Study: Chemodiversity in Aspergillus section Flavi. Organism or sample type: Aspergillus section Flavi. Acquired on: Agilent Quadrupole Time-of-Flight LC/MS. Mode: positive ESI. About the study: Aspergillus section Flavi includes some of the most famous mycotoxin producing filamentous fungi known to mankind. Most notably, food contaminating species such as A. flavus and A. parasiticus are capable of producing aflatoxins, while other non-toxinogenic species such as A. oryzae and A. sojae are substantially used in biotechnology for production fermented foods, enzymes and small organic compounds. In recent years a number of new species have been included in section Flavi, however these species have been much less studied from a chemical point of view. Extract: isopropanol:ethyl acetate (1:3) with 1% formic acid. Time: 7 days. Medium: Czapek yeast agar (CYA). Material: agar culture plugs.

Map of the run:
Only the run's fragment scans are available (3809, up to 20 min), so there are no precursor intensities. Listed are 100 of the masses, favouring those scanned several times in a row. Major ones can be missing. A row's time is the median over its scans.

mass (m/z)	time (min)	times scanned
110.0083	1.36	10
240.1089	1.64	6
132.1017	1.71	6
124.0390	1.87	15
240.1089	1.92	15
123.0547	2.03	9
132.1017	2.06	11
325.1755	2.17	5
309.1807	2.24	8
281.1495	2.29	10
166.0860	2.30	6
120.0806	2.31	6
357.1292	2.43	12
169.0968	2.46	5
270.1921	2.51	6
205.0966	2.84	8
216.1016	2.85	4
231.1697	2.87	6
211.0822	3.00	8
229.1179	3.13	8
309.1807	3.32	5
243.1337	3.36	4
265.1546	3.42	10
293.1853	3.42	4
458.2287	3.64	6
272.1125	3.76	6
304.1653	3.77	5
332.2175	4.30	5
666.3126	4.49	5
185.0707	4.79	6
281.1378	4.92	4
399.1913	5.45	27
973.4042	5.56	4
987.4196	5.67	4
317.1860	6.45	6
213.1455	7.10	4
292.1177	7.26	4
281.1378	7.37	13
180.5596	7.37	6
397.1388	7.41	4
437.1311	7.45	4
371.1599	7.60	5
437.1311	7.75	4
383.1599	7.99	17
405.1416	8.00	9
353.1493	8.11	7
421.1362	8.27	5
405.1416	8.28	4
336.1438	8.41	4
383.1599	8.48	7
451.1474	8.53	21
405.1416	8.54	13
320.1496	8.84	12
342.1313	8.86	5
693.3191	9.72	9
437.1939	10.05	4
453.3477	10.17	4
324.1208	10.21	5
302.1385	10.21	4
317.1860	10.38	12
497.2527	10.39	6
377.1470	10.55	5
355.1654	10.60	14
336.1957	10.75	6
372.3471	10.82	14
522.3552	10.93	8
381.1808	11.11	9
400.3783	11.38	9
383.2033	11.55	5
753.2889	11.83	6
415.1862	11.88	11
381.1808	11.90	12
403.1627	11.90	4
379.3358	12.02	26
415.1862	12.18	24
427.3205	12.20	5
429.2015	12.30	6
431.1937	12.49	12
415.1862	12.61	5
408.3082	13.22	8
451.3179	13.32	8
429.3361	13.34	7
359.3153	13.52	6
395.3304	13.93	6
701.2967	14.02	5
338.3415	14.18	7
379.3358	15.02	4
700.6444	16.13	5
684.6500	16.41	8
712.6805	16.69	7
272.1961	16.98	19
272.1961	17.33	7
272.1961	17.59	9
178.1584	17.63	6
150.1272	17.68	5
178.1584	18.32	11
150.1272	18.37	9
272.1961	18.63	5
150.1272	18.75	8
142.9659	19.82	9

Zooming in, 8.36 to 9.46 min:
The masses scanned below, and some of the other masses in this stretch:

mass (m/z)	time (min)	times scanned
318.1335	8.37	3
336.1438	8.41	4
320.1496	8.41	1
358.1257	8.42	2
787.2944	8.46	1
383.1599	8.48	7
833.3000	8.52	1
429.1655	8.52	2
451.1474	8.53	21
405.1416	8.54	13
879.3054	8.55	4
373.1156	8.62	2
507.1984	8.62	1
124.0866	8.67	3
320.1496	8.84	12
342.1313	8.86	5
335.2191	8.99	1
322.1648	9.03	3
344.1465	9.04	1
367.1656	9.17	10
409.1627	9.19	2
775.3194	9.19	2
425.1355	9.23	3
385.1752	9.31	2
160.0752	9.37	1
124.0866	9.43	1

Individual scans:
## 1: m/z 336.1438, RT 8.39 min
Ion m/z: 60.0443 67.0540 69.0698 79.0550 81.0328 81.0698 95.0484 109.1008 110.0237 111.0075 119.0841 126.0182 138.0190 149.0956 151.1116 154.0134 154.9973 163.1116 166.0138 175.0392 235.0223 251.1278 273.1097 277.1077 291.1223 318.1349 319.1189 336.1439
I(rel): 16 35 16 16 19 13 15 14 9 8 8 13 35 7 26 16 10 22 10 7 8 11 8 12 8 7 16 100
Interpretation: The ion is C17H22NO6+.
Fragment ions:
  336.1439 C17H22NO6+ (precursor)
  291.1223 C16H19O5+ loss of CH3NO
  277.1077 C15H17O5+ loss of C2H5NO
  273.1097 C16H17O4+ loss of CH5NO2
  251.1278 C14H19O4+ loss of C3H3NO2
  235.0223 C11H7O6+
  175.0392 C10H7O3+
  166.0138 C7H4NO4+
  163.1116 C11H15O+
  154.0134 C6H4NO4+
  151.1116 C10H15O+
  149.0956 C10H13O+
  138.0190 C6H4NO3+
  126.0182 C5H4NO3+
  111.0075 C5H3O3+
  110.0237 C5H4NO2+
  109.1008 C8H13+
  95.0484 C6H7O+
  81.0698 C6H9+
  81.0328 C5H5O+
  79.0550 C6H7+
  69.0698 C5H9+
  67.0540 C5H7+
  60.0443 C2H6NO+

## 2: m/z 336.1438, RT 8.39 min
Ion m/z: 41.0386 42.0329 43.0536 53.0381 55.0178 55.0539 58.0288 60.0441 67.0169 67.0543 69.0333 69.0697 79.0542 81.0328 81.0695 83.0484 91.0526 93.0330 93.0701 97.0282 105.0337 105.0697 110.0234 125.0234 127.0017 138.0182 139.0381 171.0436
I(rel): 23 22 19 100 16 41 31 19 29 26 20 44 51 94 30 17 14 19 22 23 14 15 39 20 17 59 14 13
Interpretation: C17H22NO6+; most likely C17H21NO6 as [M+H]+. No structure assigned.
Fragment ions:
  171.0436 C11H7O2+
  139.0381 C7H7O3+
  138.0182 C6H4NO3+
  127.0017 C5H3O4+
  125.0234 C6H5O3+
  110.0234 C5H4NO2+
  105.0697 C8H9+
  105.0337 C7H5O+
  97.0282 C5H5O2+
  93.0701 C7H9+
  93.0330 C6H5O+
  83.0484 C5H7O+
  81.0695 C6H9+
  81.0328 C5H5O+
  79.0542 C6H7+
  69.0697 C5H9+
  69.0333 C4H5O+
  67.0543 C5H7+
  67.0169 C4H3O+
  60.0441 C2H6NO+
  58.0288 C2H4NO+
  55.0539 C4H7+
  55.0178 C3H3O+
  53.0381 C4H5+
  43.0536 C3H7+
  42.0329 C2H4N+
  41.0386 C3H5+

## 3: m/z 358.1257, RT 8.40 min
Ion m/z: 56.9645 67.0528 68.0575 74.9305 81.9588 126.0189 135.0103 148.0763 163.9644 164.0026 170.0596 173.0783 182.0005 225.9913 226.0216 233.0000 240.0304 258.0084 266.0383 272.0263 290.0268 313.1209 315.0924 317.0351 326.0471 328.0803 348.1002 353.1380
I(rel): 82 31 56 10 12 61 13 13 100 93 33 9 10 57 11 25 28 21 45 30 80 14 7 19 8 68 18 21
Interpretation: Appears at about the same time as scan 2, and the two masses fit one molecule, C17H21NO6, as [M+H]+ there and [M+Na]+ here. The ion is then C17H21NNaO6+.

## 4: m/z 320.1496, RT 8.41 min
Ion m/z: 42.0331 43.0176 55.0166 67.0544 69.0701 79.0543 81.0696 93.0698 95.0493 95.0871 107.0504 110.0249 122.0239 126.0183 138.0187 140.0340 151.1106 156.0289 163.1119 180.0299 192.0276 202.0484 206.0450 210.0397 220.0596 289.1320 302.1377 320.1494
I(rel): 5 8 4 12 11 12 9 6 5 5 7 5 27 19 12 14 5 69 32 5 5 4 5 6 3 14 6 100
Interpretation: C17H22NO5+; most likely C17H21NO5 as [M+H]+. No structure assigned.
Fragment ions:
  320.1494 C17H22NO5+ (precursor)
  302.1377 C17H20NO4+ loss of H2O
  289.1320 C16H19NO4+•
  220.0596 C11H10NO4+
  210.0397 C9H8NO5+
  206.0450 C10H8NO4+
  202.0484 C11H8NO3+
  192.0276 C9H6NO4+
  163.1119 C11H15O+
  156.0289 C6H6NO4+
  151.1106 C10H15O+
  140.0340 C6H6NO3+
  138.0187 C6H4NO3+
  126.0183 C5H4NO3+
  122.0239 C6H4NO2+
  95.0493 C6H7O+
  93.0698 C7H9+
  81.0696 C6H9+
  79.0543 C6H7+
  69.0701 C5H9+
  67.0544 C5H7+
  43.0176 C2H3O+
  42.0331 C2H4N+
Ranked candidates for C17H21NO5 [M+H]+:
  0.12 CCCCCC=CC=Cc1oc2c(c(=O)c1O)C(=O)NC2CO (in silico)
  0.88 other

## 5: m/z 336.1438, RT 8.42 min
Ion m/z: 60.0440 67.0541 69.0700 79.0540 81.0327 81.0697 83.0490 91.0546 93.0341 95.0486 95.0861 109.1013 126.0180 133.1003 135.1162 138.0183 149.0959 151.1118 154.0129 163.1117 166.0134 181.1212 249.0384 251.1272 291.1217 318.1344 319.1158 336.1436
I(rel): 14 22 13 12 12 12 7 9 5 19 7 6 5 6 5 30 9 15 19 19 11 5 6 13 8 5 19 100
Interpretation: The ion is C17H22NO6+.
Fragment ions:
  336.1436 C17H22NO6+ (precursor)
  319.1158 C17H19O6+ loss of NH3
  318.1344 C17H20NO5+ loss of H2O
  291.1217 C16H19O5+ loss of CH3NO
  251.1272 C14H19O4+ loss of C3H3NO2
  249.0384 C12H9O6+ loss of C5H13N
  181.1212 C11H17O2+
  166.0134 C7H4NO4+
  163.1117 C11H15O+
  154.0129 C6H4NO4+
  151.1118 C10H15O+
  149.0959 C10H13O+
  138.0183 C6H4NO3+
  135.1162 C10H15+
  133.1003 C10H13+
  126.0180 C5H4NO3+
  109.1013 C8H13+
  95.0861 C7H11+
  95.0486 C6H7O+
  93.0341 C6H5O+
  91.0546 C7H7+
  83.0490 C5H7O+
  81.0697 C6H9+
  81.0327 C5H5O+
  79.0540 C6H7+
  69.0700 C5H9+
  67.0541 C5H7+
  60.0440 C2H6NO+

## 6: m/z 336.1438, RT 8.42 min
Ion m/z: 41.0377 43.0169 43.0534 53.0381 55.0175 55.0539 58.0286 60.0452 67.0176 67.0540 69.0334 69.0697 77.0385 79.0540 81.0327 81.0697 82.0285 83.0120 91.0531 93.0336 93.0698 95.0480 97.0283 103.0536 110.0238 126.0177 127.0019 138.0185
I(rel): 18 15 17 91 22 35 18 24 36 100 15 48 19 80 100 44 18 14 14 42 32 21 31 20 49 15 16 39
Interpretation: C17H22NO6+; most likely C17H21NO6 as [M+H]+. No structure assigned.
Fragment ions:
  138.0185 C6H4NO3+
  127.0019 C5H3O4+
  126.0177 C5H4NO3+
  110.0238 C5H4NO2+
  103.0536 C8H7+
  97.0283 C5H5O2+
  95.0480 C6H7O+
  93.0698 C7H9+
  93.0336 C6H5O+
  91.0531 C7H7+
  83.0120 C4H3O2+
  82.0285 C4H4NO+
  81.0697 C6H9+
  81.0327 C5H5O+
  79.0540 C6H7+
  77.0385 C6H5+
  69.0697 C5H9+
  69.0334 C4H5O+
  67.0540 C5H7+
  67.0176 C4H3O+
  60.0452 C2H6NO+
  58.0286 C2H4NO+
  55.0539 C4H7+
  55.0175 C3H3O+
  53.0381 C4H5+
  43.0534 C3H7+
  43.0169 C2H3O+
  41.0377 C3H5+

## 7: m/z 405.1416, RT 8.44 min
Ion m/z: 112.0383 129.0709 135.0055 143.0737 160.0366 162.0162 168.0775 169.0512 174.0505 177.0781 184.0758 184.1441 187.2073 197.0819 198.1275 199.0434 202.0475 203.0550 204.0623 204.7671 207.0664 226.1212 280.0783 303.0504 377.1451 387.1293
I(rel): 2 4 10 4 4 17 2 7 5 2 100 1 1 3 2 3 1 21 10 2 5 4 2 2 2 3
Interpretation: The ion is best explained as C16H18FN8O4+.
Fragment ions:
  203.0550 C9H7N4O2+
  174.0505 C5H8N3O4+

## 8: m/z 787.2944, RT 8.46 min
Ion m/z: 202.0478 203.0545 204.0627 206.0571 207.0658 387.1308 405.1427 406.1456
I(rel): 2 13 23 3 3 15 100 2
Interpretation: C42H44N4NaO10+; most likely C21H22N2O5 as [2M+Na]+. No structure assigned. Another ion of the same compound would help confirm this.
Fragment ions:
  204.0627 C9H11NNaO3+

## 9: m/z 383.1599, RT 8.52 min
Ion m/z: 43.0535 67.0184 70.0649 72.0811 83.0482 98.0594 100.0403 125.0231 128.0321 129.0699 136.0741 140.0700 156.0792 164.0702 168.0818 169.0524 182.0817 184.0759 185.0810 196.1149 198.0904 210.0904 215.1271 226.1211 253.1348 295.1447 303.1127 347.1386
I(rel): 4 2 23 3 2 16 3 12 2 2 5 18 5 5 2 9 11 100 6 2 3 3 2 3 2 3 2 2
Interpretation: Comes out with scan 8, and the two masses fit one molecule, C21H22N2O5, as [2M+Na]+ there and [M+H]+ here. Without that clue: Tentative formulas, best first: C21H23N2O5+ 0.59. Top candidate: [M+H]+ of C21H22N2O5. Assuming C21H23N2O5+: fragment formulas: 184.0759 C12H10NO+, 182.0817 C9H12NO3+, 164.0702 C9H10NO2+, 140.0700 C7H10NO2+, 125.0231 C6H5O3+, 98.0594 C5H8NO+, 70.0649 C4H8N+, 43.0535 C3H7+.

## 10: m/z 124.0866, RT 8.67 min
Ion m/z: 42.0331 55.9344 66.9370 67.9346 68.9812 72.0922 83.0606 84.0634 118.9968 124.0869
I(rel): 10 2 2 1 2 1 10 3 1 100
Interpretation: The ion is C6H10N3+. This scan alone may not settle the call.
Fragment ions:
  124.0869 C6H10N3+ (precursor)
  83.0606 C4H7N2+ loss of C2H3N
  42.0331 C2H4N+ loss of C4H6N2

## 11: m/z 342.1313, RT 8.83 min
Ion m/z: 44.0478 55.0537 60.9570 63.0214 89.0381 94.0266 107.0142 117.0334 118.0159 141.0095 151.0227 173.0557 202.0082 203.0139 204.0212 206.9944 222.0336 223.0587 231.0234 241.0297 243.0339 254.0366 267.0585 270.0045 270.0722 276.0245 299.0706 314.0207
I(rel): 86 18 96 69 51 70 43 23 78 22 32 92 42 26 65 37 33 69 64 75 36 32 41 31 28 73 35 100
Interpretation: The ion is C17H21NNaO5+. Another ion of the same compound would help confirm this. Much of the strong signal is not assigned to this ion.

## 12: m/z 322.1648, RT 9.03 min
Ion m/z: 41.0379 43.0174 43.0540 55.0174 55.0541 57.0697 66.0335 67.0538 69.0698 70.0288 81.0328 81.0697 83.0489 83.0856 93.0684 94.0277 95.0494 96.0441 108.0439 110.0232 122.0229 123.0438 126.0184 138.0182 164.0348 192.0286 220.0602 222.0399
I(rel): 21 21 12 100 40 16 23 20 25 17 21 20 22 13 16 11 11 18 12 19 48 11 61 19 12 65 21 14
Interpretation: C17H24NO5+; most likely C17H23NO5 as [M+H]+. No structure assigned.
Fragment ions:
  222.0399 C10H8NO5+
  220.0602 C11H10NO4+
  192.0286 C9H6NO4+
  164.0348 C8H6NO3+
  138.0182 C6H4NO3+
  126.0184 C5H4NO3+
  123.0438 C7H7O2+
  122.0229 C6H4NO2+
  110.0232 C5H4NO2+
  108.0439 C6H6NO+
  96.0441 C5H6NO+
  95.0494 C6H7O+
  94.0277 C5H4NO+
  83.0856 C6H11+
  83.0489 C5H7O+
  81.0697 C6H9+
  81.0328 C5H5O+
  70.0288 C3H4NO+
  69.0698 C5H9+
  67.0538 C5H7+
  66.0335 C4H4N+
  57.0697 C4H9+
  55.0541 C4H7+
  55.0174 C3H3O+
  43.0540 C3H7+
  43.0174 C2H3O+
  41.0379 C3H5+
Ranked candidates for C17H23NO5 [M+H]+:
  0.12 CCCCCCCC=Cc1oc2c(c(=O)c1O)C(=O)NC2CO (in silico)
  0.88 other

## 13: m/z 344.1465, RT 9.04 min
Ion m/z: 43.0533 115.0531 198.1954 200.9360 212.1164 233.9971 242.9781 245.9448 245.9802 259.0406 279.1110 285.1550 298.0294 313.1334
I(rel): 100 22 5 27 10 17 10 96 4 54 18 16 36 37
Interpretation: Elutes with scan 12, and the two masses fit one molecule, C17H23NO5, as [M+H]+ there and [M+Na]+ here. The ion is then C17H23NNaO5+.

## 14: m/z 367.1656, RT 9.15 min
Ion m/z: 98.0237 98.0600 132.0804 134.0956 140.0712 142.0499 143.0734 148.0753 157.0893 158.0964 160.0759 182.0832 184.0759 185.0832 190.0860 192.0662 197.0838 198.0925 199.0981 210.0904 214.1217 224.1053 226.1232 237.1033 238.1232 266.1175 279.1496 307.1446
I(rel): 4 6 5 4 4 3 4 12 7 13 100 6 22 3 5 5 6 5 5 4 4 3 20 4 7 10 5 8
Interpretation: C21H23N2O4+; most likely C21H22N2O4 as [M+H]+. No structure assigned.
Fragment ions:
  307.1446 C19H19N2O2+ loss of C2H4O2
  279.1496 C18H19N2O+ loss of C3H4O3
  266.1175 C17H16NO2+
  238.1232 C16H16NO+
  226.1232 C15H16NO+
  214.1217 C14H16NO+
  210.0904 C14H12NO+
  192.0662 C10H10NO3+
  190.0860 C11H12NO2+
  184.0759 C12H10NO+
  160.0759 C10H10NO+
  158.0964 C11H12N+
  148.0753 C9H10NO+
  134.0956 C9H12N+
  132.0804 C9H10N+
  98.0600 C5H8NO+
Ranked candidates for C21H22N2O4 [M+H]+:
  0.42 Speradine a, CC(=O)C1=C(O)C2C3C4C(=O)N(C)c5cccc(c54)CC3C(C)(C)N2C1=O
  0.58 other

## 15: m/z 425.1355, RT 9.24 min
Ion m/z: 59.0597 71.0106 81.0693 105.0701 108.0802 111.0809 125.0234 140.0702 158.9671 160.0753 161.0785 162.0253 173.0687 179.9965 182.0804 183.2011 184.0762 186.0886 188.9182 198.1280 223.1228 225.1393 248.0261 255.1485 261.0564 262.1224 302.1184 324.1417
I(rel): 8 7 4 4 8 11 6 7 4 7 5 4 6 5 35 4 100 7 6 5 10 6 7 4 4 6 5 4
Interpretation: By mass alone: 125.0234 C6H5O3+, 111.0809 C7H11O+, 108.0802 C7H10N+, 59.0597 C2H7N2+.

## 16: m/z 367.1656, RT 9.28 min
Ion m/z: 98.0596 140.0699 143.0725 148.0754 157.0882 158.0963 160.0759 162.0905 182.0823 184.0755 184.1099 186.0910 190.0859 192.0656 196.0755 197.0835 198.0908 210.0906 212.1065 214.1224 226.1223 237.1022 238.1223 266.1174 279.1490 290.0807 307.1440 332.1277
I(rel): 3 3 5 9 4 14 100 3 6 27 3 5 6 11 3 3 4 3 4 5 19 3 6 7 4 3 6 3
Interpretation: C21H23N2O4+; most likely C21H22N2O4 as [M+H]+. No structure assigned.
Fragment ions:
  307.1440 C19H19N2O2+ loss of C2H4O2
  266.1174 C17H16NO2+
  238.1223 C16H16NO+
  226.1223 C15H16NO+
  214.1224 C14H16NO+
  212.1065 C14H14NO+
  198.0908 C13H12NO+
  192.0656 C10H10NO3+
  190.0859 C11H12NO2+
  186.0910 C12H12NO+
  184.0755 C12H10NO+
  160.0759 C10H10NO+
  158.0963 C11H12N+
  148.0754 C9H10NO+
Ranked candidates for C21H22N2O4 [M+H]+:
  0.42 Speradine a, CC(=O)C1=C(O)C2C3C4C(=O)N(C)c5cccc(c54)CC3C(C)(C)N2C1=O
  0.58 other

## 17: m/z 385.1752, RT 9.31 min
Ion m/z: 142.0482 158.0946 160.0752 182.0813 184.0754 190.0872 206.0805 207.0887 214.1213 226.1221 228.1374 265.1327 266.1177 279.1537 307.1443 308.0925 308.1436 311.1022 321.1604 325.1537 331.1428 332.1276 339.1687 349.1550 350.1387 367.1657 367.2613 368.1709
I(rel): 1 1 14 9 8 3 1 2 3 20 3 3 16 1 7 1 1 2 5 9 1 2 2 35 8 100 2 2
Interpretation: C21H25N2O5+; most likely C21H24N2O5 as [M+H]+. No structure assigned.
Fragment ions:
  367.1657 C21H23N2O4+ loss of H2O
  350.1387 C21H20NO4+ loss of H2O + NH3
  349.1550 C21H21N2O3+ loss of 2 H2O
  325.1537 C19H21N2O3+ loss of C2H4O2
  321.1604 C20H21N2O2+ loss of CH2O2 + H2O
  307.1443 C19H19N2O2+ loss of C2H6O3
  266.1177 C17H16NO2+
  226.1221 C15H16NO+
  184.0754 C12H10NO+
  182.0813 C9H12NO3+
  160.0752 C10H10NO+
Ranked candidates for C21H24N2O5 [M+H]+:
  0.18 CC(=O)C1=C(O)C2C3C(Cc4cccc5c4C3(O)C(O)N5C)C(C)(C)N2C1=O (in silico)
  0.82 other

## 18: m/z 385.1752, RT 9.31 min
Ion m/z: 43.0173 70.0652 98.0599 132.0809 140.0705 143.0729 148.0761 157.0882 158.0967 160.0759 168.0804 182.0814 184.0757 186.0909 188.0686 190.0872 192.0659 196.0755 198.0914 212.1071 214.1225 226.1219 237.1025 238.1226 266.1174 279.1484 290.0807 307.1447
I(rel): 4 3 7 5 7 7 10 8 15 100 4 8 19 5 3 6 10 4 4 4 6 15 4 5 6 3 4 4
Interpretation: C21H25N2O5+; most likely C21H24N2O5 as [M+H]+. No structure assigned.
Fragment ions:
  307.1447 C19H19N2O2+ loss of C2H6O3
  290.0807 C18H12NO3+
  266.1174 C17H16NO2+
  238.1226 C16H16NO+
  226.1219 C15H16NO+
  214.1225 C14H16NO+
  212.1071 C14H14NO+
  198.0914 C13H12NO+
  192.0659 C10H10NO3+
  186.0909 C12H12NO+
  184.0757 C12H10NO+
  182.0814 C9H12NO3+
  160.0759 C10H10NO+
  158.0967 C11H12N+
  148.0761 C9H10NO+
  140.0705 C7H10NO2+
  132.0809 C9H10N+
  98.0599 C5H8NO+
  43.0173 C2H3O+

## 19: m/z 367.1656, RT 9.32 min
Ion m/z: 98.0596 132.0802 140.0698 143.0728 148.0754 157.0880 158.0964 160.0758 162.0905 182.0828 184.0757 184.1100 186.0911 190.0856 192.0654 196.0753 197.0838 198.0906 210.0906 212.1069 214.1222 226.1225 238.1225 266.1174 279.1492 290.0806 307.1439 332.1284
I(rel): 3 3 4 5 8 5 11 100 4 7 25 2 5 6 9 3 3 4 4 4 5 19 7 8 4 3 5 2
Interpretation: C21H23N2O4+; most likely C21H22N2O4 as [M+H]+. No structure assigned.
Fragment ions:
  307.1439 C19H19N2O2+ loss of C2H4O2
  266.1174 C17H16NO2+
  238.1225 C16H16NO+
  226.1225 C15H16NO+
  214.1222 C14H16NO+
  212.1069 C14H14NO+
  192.0654 C10H10NO3+
  190.0856 C11H12NO2+
  186.0911 C12H12NO+
  184.0757 C12H10NO+
  160.0758 C10H10NO+
  158.0964 C11H12N+
  148.0754 C9H10NO+
Ranked candidates for C21H22N2O4 [M+H]+:
  0.42 Speradine a, CC(=O)C1=C(O)C2C3C4C(=O)N(C)c5cccc(c54)CC3C(C)(C)N2C1=O
  0.58 other

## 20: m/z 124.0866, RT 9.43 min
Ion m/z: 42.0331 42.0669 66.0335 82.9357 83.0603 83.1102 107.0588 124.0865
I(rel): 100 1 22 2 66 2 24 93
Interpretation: The ion is C6H10N3+.
Fragment ions:
  124.0865 C6H10N3+ (precursor)
  83.0603 C4H7N2+ loss of C2H3N
  66.0335 C4H4N+ loss of C2H6N2
  42.0331 C2H4N+ loss of C4H6N2

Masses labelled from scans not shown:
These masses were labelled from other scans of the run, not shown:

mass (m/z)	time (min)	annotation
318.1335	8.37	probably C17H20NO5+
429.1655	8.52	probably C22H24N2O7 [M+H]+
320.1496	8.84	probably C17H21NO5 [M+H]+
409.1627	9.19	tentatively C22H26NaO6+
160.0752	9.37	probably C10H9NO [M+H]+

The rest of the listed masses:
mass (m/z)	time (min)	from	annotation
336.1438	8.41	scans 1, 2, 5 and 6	probably C17H21NO6 [M+H]+
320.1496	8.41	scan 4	probably C17H21NO5 [M+H]+
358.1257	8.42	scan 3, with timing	probably [M+Na]+ of the molecule that gives 336.1438 (C17H21NO6)
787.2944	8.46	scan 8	probably C21H22N2O5 [2M+Na]+
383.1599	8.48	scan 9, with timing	probably [M+H]+ of the molecule that gives 787.2944 (C21H22N2O5)
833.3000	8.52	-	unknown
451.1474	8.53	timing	probably [M+Na]+ of the molecule that gives 429.1655 (C22H24N2O7)
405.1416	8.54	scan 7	C16H18FN8O4+
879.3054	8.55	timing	probably [2M+Na]+ of the molecule that gives 429.1655 (C22H24N2O7)
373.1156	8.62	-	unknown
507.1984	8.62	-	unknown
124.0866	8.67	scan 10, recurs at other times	probably C6H10N3+ (perhaps background, or a peak's tail)
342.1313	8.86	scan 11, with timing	probably [M+Na]+ of the molecule that gives 320.1496 (C17H21NO5)
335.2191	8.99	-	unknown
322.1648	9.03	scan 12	probably C17H23NO5 [M+H]+
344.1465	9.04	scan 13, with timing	probably [M+Na]+ of the molecule that gives 322.1648 (C17H23NO5)
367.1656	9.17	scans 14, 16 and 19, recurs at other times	probably C21H22N2O4 [M+H]+ (perhaps background, or a peak's tail)
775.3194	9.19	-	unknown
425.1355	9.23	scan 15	unknown
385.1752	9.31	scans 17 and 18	probably C21H24N2O5 [M+H]+
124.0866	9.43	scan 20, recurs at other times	C6H10N3+ (perhaps background, or a peak's tail)

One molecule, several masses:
- At 8.41 min, 2 masses probably come from one molecule, C17H21NO6: 336.1438 [M+H]+ and 358.1257 [M+Na]+.
- At 8.46 min, 2 masses probably come from one molecule, C21H22N2O5: 787.2944 [2M+Na]+ and 383.1599 [M+H]+.
- At 8.52 min, 3 masses probably come from one molecule, C22H24N2O7: 429.1655 [M+H]+, 451.1474 [M+Na]+ and 879.3054 [2M+Na]+.
- At 8.84 min, 2 masses probably come from one molecule, C17H21NO5: 320.1496 [M+H]+ and 342.1313 [M+Na]+.
- At 9.03 min, 2 masses probably come from one molecule, C17H23NO5: 322.1648 [M+H]+ and 344.1465 [M+Na]+.